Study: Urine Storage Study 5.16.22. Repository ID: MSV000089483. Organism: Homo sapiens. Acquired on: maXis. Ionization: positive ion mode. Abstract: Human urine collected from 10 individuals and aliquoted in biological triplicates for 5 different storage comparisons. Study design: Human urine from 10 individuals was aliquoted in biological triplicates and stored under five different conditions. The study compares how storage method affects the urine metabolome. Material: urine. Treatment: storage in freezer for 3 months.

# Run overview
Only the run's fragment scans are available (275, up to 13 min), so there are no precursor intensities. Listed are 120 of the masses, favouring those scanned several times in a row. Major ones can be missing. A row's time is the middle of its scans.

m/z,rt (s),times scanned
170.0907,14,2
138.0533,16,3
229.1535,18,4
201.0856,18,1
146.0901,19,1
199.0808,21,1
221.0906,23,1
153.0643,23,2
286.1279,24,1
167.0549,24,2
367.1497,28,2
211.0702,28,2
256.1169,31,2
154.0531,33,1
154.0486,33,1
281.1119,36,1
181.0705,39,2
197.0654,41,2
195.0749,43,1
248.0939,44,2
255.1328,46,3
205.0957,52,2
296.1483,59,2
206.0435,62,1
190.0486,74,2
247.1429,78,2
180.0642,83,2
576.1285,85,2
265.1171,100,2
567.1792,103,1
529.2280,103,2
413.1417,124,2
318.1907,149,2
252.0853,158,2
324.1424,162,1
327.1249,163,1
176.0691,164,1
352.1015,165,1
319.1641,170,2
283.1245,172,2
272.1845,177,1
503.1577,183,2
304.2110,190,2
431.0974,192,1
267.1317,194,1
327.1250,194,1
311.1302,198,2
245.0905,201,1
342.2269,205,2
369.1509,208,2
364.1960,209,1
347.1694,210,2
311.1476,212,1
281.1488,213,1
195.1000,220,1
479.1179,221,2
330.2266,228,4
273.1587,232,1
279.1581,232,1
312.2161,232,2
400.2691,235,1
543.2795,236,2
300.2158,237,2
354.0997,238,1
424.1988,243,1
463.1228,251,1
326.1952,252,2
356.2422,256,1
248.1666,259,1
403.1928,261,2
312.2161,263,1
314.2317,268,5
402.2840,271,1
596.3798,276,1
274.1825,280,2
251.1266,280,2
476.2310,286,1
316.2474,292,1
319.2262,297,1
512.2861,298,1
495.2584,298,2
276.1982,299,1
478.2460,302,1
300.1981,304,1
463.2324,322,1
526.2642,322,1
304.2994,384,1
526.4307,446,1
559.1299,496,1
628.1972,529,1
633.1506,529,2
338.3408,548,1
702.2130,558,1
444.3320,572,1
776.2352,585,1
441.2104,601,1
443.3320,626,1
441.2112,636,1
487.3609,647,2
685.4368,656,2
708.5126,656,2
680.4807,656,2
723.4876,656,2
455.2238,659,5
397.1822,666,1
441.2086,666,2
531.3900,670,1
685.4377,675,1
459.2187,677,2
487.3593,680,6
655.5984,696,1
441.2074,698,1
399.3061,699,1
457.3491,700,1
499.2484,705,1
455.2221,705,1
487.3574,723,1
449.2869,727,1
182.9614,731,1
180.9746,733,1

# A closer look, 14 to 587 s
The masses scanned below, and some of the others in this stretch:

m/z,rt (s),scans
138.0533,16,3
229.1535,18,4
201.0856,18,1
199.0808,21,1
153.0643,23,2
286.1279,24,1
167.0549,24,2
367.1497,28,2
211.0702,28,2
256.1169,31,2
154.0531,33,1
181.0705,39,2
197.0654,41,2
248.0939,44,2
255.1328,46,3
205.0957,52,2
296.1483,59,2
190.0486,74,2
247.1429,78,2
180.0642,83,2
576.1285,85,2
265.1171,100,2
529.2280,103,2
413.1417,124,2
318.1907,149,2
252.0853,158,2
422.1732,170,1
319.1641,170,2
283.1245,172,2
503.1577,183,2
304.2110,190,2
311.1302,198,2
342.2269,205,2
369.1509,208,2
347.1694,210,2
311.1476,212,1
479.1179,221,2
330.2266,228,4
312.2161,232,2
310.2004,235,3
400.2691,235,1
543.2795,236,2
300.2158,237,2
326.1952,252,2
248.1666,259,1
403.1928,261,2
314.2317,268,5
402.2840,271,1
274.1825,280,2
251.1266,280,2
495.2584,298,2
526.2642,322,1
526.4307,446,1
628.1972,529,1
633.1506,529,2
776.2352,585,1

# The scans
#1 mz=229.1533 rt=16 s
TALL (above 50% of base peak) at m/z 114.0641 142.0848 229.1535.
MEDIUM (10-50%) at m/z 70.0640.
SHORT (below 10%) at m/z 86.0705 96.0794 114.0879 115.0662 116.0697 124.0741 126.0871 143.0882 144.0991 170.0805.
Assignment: [M]+ of C11H21N2O3; best candidate, uncertain: Tmap, CC(C(=O)N1CCCC1C(=O)[O-])[N+](C)(C)C. A better scan would help confirm this. Estimated probability 0.59.
Annotated peaks:
  70.0640: C4H8N+
  96.0794: C6H10N+
  124.0741: C7H10NO+
  142.0848: C7H12NO2+ (C4H9NO lost)
  229.1535: precursor
Candidates, with the chance of each:
  Tmap, CC(C(=O)N1CCCC1C(=O)[O-])[N+](C)(C)C as [M]+ (0.59)
  C[N+](C)(C)CCC(=O)N1CCCC1C(=O)O as [M]+ (in silico) (0.03)
  other (0.38)

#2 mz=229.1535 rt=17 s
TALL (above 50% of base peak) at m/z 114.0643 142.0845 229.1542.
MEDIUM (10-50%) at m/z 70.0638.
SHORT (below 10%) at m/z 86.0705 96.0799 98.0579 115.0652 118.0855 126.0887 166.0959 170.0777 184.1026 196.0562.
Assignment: Composition C11H21N2O3+; not identified further. A better scan would help confirm this.

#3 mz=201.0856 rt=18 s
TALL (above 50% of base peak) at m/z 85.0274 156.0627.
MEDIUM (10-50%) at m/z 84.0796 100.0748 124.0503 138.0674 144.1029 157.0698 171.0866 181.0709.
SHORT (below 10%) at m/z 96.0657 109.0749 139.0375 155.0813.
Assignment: Tentative composition C8H13N2O4+. Estimated probability 0.54.
Annotated peaks:
  84.0796: C5H10N+
  85.0274: C4H5O2+
  100.0748: C5H10NO+
  109.0749: C6H9N2+ (C2H4O4 lost)
  139.0375: C7H7O3+ (CH6N2O lost)
  155.0813: C7H11N2O2+ (CH2O2 lost)
  156.0627: C7H10NO3+ (CH3NO lost)

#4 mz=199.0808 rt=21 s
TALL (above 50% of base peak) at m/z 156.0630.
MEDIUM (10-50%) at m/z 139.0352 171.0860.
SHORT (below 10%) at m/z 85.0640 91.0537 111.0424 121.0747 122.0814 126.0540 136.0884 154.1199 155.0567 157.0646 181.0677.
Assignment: C7H11N4O3+; most likely C7H10N4O3 as [M+H]+. No structure assigned.

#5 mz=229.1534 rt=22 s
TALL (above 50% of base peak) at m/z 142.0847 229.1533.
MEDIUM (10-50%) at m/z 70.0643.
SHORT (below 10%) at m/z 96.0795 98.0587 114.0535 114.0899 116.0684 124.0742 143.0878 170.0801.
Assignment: [M]+ of C11H21N2O3; best candidate, uncertain: Tmap, CC(C(=O)N1CCCC1C(=O)[O-])[N+](C)(C)C. Estimated probability 0.69.
Annotated peaks:
  70.0643: C4H8N+
  96.0795: C6H10N+
  114.0535: C5H8NO2+
  114.0899: C6H12NO+
  124.0742: C7H10NO+
  142.0847: C7H12NO2+ (C4H9NO lost)
  229.1533: precursor
Candidates, with the chance of each:
  Tmap, CC(C(=O)N1CCCC1C(=O)[O-])[N+](C)(C)C as [M]+ (0.69)
  C[N+](C)(C)CCC(=O)N1CCCC1C(=O)O as [M]+ (in silico) (0.03)
  other (0.28)

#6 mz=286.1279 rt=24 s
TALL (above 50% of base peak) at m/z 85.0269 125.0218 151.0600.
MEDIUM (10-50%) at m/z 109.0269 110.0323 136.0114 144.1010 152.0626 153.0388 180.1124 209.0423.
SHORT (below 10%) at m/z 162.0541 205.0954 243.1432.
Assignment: C13H20NO6+; most likely C13H19NO6 as [M+H]+. No structure assigned. Estimated probability 0.89.
Annotated peaks:
  85.0269: C4H5O2+
  109.0269: C6H5O2+
  125.0218: C6H5O3+
  144.1010: C7H14NO2+
  151.0600: C5H11O5+
  153.0388: C4H9O6+
  209.0423: C10H9O5+
Candidates for C13H19NO6 [M+H]+, with the chance of each:
  5-hydroxymethyl-2-furoylcarnitine, C[N+](C)(C)CC(CC(=O)[O-])OC(=O)c1ccc(CO)o1 (0.49)
  C=C(C(=C)C(=O)OC(CC(=O)[O-])C[N+](C)(C)C)C(=O)O (0.07)
  C[N+](C)(C)CC(O)(CC(=O)[O-])C(=O)c1ccc(CO)o1 (0.04)
  other (0.40)

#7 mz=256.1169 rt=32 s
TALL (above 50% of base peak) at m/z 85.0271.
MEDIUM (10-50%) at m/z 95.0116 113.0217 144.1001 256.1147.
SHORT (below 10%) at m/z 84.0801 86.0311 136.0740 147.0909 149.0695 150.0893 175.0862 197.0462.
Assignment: [M+H]+ of C12H17NO5; best candidate, uncertain: 2-furoylcarnitine, C[N+](C)(C)CC(CC(=O)[O-])OC(=O)c1ccco1. Estimated probability 0.62.
Annotated peaks:
  84.0801: C5H10N+
  85.0271: C4H5O2+
  95.0116: C5H3O2+
  113.0217: C5H5O3+
  144.1001: C7H14NO2+
  150.0893: C9H12NO+
  256.1147: precursor
Candidates for C12H17NO5 [M+H]+, with the chance of each:
  2-furoylcarnitine, C[N+](C)(C)CC(CC(=O)[O-])OC(=O)c1ccco1 (0.62)
  other (0.38)

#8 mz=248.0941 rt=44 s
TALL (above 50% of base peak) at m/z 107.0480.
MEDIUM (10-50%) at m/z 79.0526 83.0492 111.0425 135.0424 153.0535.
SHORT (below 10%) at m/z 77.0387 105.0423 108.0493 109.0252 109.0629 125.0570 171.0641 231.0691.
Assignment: Tentative composition C10H18NO4S+. Estimated probability 0.77.
Annotated peaks:
  79.0526: C6H7+
  83.0492: C5H7O+
  107.0480: C7H7O+
  111.0425: C6H7O2+
  125.0570: C7H9O2+
  135.0424: C8H7O2+
  153.0535: C8H9O3+
  171.0641: C8H11O4+ (C2H7NS lost)
  231.0691: C10H15O4S+ (NH3 lost)

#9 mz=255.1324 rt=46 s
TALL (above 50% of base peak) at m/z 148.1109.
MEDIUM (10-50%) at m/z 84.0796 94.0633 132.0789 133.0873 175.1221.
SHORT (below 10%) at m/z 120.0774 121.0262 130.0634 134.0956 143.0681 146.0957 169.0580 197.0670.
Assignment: Tentatively pyrraline, NC(CCCCn1c(C=O)ccc1CO)C(=O)O or a related isomer (C12H18N2O4, [M+H]+). Estimated probability 0.70.
Annotated peaks:
  84.0796: C5H10N+
  94.0633: C6H8N+
  121.0262: C7H5O2+
  130.0634: C9H8N+
  132.0789: C9H10N+
  134.0956: C9H12N+
  143.0681: C7H11O3+
  146.0957: C10H12N+
  148.1109: C10H14N+
  169.0580: C7H9N2O3+ (C5H10O lost)
  175.1221: C11H15N2+ (CH4O4 lost)
Candidates for C12H18N2O4 [M+H]+, with the chance of each:
  pyrraline, NC(CCCCn1c(C=O)ccc1CO)C(=O)O (0.49)
  other (0.51)

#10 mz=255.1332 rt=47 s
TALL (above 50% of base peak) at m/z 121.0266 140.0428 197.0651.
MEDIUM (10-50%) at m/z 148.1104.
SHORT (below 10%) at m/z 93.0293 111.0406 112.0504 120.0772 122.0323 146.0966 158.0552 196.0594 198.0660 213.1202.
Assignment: Tentatively pyrraline, NC(CCCCn1c(C=O)ccc1CO)C(=O)O or a related isomer (C12H18N2O4, [M+H]+). A better scan would help confirm this. Estimated probability 0.69.
Annotated peaks:
  121.0266: C7H5O2+
  146.0966: C10H12N+
  148.1104: C10H14N+
  196.0594: C9H10NO4+ (C3H9N lost)
  213.1202: C10H17N2O3+ (C2H2O lost)
Candidates for C12H18N2O4 [M+H]+, with the chance of each:
  pyrraline, NC(CCCCn1c(C=O)ccc1CO)C(=O)O (0.37)
  other (0.63)

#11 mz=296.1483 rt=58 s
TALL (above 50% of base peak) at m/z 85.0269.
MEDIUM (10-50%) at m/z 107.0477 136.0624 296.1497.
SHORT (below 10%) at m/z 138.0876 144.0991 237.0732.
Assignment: Tentative composition C15H22NO5+. A better scan would help confirm this. Estimated probability 0.86.
Annotated peaks:
  85.0269: C4H5O2+
  107.0477: C7H7O+
  144.0991: C7H14NO2+
  237.0732: C12H13O5+ (C3H9N lost)
  296.1497: precursor

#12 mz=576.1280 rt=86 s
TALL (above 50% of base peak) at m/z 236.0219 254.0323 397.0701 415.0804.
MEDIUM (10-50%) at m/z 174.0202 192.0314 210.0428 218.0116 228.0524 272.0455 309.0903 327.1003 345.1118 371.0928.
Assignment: Candidate ion formulas, none certain: C30H26NO9S+ 0.11.

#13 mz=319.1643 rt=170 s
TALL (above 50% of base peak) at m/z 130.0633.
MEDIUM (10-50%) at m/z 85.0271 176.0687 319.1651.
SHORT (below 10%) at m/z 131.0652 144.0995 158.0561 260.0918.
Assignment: [M+H]+ of C17H22N2O4; best candidate, uncertain: C[N+](C)(C)CC(CC(=O)[O-])OC(=O)Cc1c[nH]c2ccccc12. Estimated probability 0.64.
Annotated peaks:
  85.0271: C4H5O2+
  130.0633: C9H8N+
  144.0995: C7H14NO2+
  176.0687: C10H10NO2+
  260.0918: C14H14NO4+ (C3H9N lost)
  319.1651: precursor
Candidates for C17H22N2O4 [M+H]+, with the chance of each:
  C[N+](C)(C)CC(CC(=O)[O-])OC(=O)Cc1c[nH]c2ccccc12 (0.64)
  other (0.36)

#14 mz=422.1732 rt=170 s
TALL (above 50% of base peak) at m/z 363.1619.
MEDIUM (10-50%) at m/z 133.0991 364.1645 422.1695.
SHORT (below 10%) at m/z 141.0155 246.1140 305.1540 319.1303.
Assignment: Candidate ion formulas, none certain: C20H28N3O5S+ 0.20.

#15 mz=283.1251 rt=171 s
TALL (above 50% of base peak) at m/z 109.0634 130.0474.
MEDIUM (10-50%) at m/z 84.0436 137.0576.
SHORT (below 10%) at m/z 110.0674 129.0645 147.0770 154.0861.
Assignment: C13H19N2O5+; most likely C13H18N2O5 as [M+H]+. No structure assigned. A better scan would help confirm this. Estimated probability 0.84.
Annotated peaks:
  84.0436: C4H6NO+
  109.0634: C7H9O+
  129.0645: C5H9N2O2+
  130.0474: C5H8NO3+
  137.0576: C8H9O2+
  154.0861: C8H12NO2+

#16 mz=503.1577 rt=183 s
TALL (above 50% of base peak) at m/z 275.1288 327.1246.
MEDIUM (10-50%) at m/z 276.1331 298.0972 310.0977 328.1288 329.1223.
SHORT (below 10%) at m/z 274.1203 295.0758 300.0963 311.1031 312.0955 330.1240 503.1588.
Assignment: Tentatively O=C(O)C1OC(Oc2cnc3c(c2)CCc2cc(Cl)ccc2C3=C2CCNCC2)C(O)C(O)C1O or a related isomer (C25H27ClN2O7, [M+H]+). Estimated probability 0.54.
Annotated peaks:
  275.1288: C16H20ClN2+
  298.0972: C18H17ClNO+
  300.0963: C14H19ClNO4+
  310.0977: C19H17ClNO+
  312.0955: C15H19ClNO4+
  327.1246: C19H20ClN2O+
  329.1223: C15H22ClN2O4+
  503.1588: precursor

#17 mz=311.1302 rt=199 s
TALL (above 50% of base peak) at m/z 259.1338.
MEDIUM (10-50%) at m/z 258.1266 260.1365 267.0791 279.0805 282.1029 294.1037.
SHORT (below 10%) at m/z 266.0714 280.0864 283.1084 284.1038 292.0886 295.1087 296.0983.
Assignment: [M+H]+ of C19H19ClN2, probably Desloratadine, Clc1ccc2c(c1)CCc1cccnc1C2=C1CCNCC1. Estimated probability 0.83.
Annotated peaks:
  266.0714: C17H13ClN+ (C2H7N lost)
  280.0864: C18H15ClN+ (CH5N lost)
  282.1029: C18H17ClN+ (CH3N lost)
  294.1037: C19H17ClN+ (NH3 lost)
Candidates for C19H19ClN2 [M+H]+, with the chance of each:
  Desloratadine, Clc1ccc2c(c1)CCc1cccnc1C2=C1CCNCC1 (0.83)
  Clc1ccc2c(c1)CCc1ccncc1C2=C1CCNCC1 (0.04)
  other (0.13)

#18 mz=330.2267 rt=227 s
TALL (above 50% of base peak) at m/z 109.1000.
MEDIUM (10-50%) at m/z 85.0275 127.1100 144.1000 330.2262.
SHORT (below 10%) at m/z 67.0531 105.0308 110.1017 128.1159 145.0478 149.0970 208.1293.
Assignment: C17H32NO5+; most likely C17H31NO5 as [M+H]+. No structure assigned. Estimated probability 0.88.
Annotated peaks:
  67.0531: C5H7+
  85.0275: C4H5O2+
  105.0308: C7H5O+
  109.1000: C8H13+
  127.1100: C8H15O+
  144.1000: C7H14NO2+
  145.0478: C6H9O4+
  330.2262: precursor

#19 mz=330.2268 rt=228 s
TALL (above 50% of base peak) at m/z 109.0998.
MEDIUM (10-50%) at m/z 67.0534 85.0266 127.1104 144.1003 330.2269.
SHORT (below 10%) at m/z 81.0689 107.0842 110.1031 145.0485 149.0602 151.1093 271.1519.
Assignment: C17H32NO5+; most likely C17H31NO5 as [M+H]+. No structure assigned. Estimated probability 0.89.
Annotated peaks:
  67.0534: C5H7+
  85.0266: C4H5O2+
  109.0998: C8H13+
  127.1104: C8H15O+
  144.1003: C7H14NO2+
  271.1519: C14H23O5+ (C3H9N lost)
  330.2269: precursor

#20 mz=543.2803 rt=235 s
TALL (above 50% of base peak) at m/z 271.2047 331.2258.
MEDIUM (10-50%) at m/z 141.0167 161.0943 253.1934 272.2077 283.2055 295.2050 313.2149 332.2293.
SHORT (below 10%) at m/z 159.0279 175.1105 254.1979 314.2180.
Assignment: C27H43O11+; most likely C27H42O11 as [M+H]+. No structure assigned. Estimated probability 0.93. Class: Steroids and steroid derivatives.
Annotated peaks:
  141.0167: C6H5O4+
  159.0279: C6H7O5+
  161.0943: C11H13O+
  175.1105: C12H15O+
  253.1934: C19H25+
  271.2047: C19H27O+
  283.2055: C20H27O+
  295.2050: C21H27O+
  313.2149: C21H29O2+
  331.2258: C21H31O3+
Candidates for C27H42O11 [M+H]+, with the chance of each:
  CC12CCC(OC3OC(C(=O)O)C(O)C(O)C3O)CC1CCC1C2C(=O)CC2(C)C1CCC2(O)C(O)CO (0.23)
  Cortolone-3-glucuronide, CC12CC(OC3OC(C(=O)O)C(O)C(O)C3O)CCC1CCC1C2C(=O)CC2(C)C1CCC2(O)C(O)CO (0.13)
  CC12CCC(O)CC1CCC1C2C(O)CC2(C)C1CCC2(O)C(=O)COC1OC(C(=O)O)C(O)C(O)C1O (0.05)
  other (0.59)

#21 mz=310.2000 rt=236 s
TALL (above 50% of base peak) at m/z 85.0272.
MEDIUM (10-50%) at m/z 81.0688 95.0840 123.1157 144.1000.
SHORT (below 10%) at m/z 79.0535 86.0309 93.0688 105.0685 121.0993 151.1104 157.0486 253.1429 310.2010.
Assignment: A weak lead: CAR 10:3, C17H27NO4, [M+H]+. Estimated probability 0.61.
Annotated peaks:
  79.0535: C6H7+
  81.0688: C6H9+
  85.0272: C4H5O2+
  93.0688: C7H9+
  95.0840: C7H11+
  121.0993: C9H13+
  123.1157: C9H15+
  144.1000: C7H14NO2+
  151.1104: C10H15O+
  157.0486: C7H9O4+
  253.1429: C14H21O4+ (C3H7N lost)
  310.2010: precursor

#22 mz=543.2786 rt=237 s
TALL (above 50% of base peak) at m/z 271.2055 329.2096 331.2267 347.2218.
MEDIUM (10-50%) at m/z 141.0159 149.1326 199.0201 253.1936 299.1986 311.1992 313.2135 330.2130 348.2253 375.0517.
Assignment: C27H43O11+; most likely C27H42O11 as [M+H]+. No structure assigned. Estimated probability 0.73.
Annotated peaks:
  141.0159: C6H5O4+
  149.1326: C11H17+
  199.0201: C8H7O6+
  253.1936: C19H25+
  271.2055: C19H27O+
  299.1986: C20H27O2+
  313.2135: C21H29O2+
  329.2096: C21H29O3+
  331.2267: C21H31O3+
  347.2218: C21H31O4+
Candidates for C27H42O11 [M+H]+, with the chance of each:
  Cortolone-3-glucuronide, CC12CC(OC3OC(C(=O)O)C(O)C(O)C3O)CCC1CCC1C2C(=O)CC2(C)C1CCC2(O)C(O)CO (0.27)
  CC12CCC(O)CC1CCC1C2C(O)CC2(C)C1CCC2(O)C(=O)COC1OC(C(=O)O)C(O)C(O)C1O (0.10)
  CC12CCC(OC3OC(C(=O)O)C(O)C(O)C3O)CC1CCC1C2C(=O)CC2(C)C1CCC2(O)C(O)CO (0.09)
  CC12CCC(O)CC1CCC1C2C(=O)CC2(C)C1CCC2(OC(=O)C(O)C(O)C(O)C(O)CO)C(=O)CO (0.05)
  other (0.49)

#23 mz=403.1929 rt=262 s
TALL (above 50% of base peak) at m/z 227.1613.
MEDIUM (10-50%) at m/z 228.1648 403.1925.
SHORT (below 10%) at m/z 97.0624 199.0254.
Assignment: C17H32NaO9+; most likely C17H32O9 as [M+Na]+. No structure assigned. Estimated probability 0.75.

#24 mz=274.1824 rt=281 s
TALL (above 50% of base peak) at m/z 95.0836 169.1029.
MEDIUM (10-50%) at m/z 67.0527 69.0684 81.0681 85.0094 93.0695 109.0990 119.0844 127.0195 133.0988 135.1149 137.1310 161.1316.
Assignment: Tentative composition C14H28NO2S+. Estimated probability 0.76.
Annotated peaks:
  67.0527: C5H7+
  69.0684: C5H9+
  81.0681: C6H9+
  85.0094: C4H5S+
  93.0695: C7H9+
  95.0836: C7H11+
  109.0990: C8H13+
  119.0844: C9H11+
  127.0195: C6H7OS+
  133.0988: C10H13+
  135.1149: C10H15+
  137.1310: C10H17+
  161.1316: C12H17+
  169.1029: C10H17S+

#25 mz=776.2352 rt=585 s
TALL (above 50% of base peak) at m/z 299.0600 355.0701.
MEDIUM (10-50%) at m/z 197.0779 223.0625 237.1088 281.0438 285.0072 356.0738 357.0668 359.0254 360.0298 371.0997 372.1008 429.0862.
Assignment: Reads as siloxane background ion. Estimated probability 0.95.

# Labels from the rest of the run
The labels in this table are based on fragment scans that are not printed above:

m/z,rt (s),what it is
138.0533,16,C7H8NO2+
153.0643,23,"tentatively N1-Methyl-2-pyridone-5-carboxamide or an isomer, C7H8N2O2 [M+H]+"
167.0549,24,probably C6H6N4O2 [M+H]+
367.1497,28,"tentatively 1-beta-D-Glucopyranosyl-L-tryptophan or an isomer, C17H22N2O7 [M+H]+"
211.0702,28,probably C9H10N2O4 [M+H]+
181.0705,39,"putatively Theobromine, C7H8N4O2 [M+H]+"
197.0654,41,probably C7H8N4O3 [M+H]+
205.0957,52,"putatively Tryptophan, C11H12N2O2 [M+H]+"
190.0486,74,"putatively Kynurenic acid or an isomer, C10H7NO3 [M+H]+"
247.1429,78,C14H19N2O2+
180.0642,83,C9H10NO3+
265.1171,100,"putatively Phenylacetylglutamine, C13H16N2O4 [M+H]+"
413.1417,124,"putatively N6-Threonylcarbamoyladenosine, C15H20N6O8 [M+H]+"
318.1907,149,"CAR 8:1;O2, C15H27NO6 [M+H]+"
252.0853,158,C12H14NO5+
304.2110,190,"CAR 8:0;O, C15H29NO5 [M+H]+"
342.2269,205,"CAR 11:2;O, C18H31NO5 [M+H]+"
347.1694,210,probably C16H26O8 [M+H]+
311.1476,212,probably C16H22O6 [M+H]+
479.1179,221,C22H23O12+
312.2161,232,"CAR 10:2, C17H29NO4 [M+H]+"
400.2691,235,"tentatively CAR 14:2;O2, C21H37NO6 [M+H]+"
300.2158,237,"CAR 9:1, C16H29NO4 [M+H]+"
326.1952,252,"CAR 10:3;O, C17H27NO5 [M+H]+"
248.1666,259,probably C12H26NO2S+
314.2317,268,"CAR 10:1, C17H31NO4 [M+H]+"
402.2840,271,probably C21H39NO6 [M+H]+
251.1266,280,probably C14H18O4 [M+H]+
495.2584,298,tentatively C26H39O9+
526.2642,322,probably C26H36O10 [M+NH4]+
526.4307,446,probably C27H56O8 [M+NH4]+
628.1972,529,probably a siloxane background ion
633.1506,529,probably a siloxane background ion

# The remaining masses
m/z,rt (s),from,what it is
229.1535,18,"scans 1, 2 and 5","tentatively Tmap, C11H21N2O3 [M]+"
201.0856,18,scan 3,tentatively C8H13N2O4+
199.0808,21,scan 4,probably C7H10N4O3 [M+H]+
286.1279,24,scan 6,probably C13H19NO6 [M+H]+
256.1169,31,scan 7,"tentatively 2-furoylcarnitine, C12H17NO5 [M+H]+"
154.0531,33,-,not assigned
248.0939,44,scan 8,tentatively C10H18NO4S+
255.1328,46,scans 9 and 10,"tentatively pyrraline or an isomer, C12H18N2O4 [M+H]+"
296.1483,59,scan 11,tentatively C15H22NO5+
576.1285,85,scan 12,not assigned
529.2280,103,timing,probably [2M+H]+ of the molecule that gives 265.1171 (putatively Phenylacetylglutamine)
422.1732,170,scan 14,not assigned
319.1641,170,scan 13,"tentatively C[N+](C)(C)CC(CC(=O)[O-])OC(=O)Cc1c[nH]c2ccccc12, C17H22N2O4 [M+H]+"
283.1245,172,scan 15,probably C13H18N2O5 [M+H]+
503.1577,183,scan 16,"tentatively O=C(O)C1OC(Oc2cnc3c(c2)CCc2cc(Cl)ccc2C3=C2CCNCC2)C(O)C(O)C1O or an isomer, C25H27ClN2O7 [M+H]+"
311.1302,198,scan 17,"likely Desloratadine, C19H19ClN2 [M+H]+"
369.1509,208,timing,probably [M+Na]+ of the molecule that gives 347.1694 (C16H26O8)
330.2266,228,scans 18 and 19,probably C17H31NO5 [M+H]+
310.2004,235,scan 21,"tentatively CAR 10:3, C17H27NO4 [M+H]+"
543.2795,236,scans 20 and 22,probably C27H42O11 [M+H]+
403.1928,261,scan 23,probably C17H32O9 [M+Na]+
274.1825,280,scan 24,tentatively C14H28NO2S+
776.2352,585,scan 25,probably a siloxane background ion

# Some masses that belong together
- At 100 s, 2 masses probably come from one molecule, putatively Phenylacetylglutamine (C13H16N2O4): 265.1171 [M+H]+ and 529.2280 [2M+H]+.
- At 210 s, 2 masses probably come from one molecule, C16H26O8: 347.1694 [M+H]+ and 369.1509 [M+Na]+.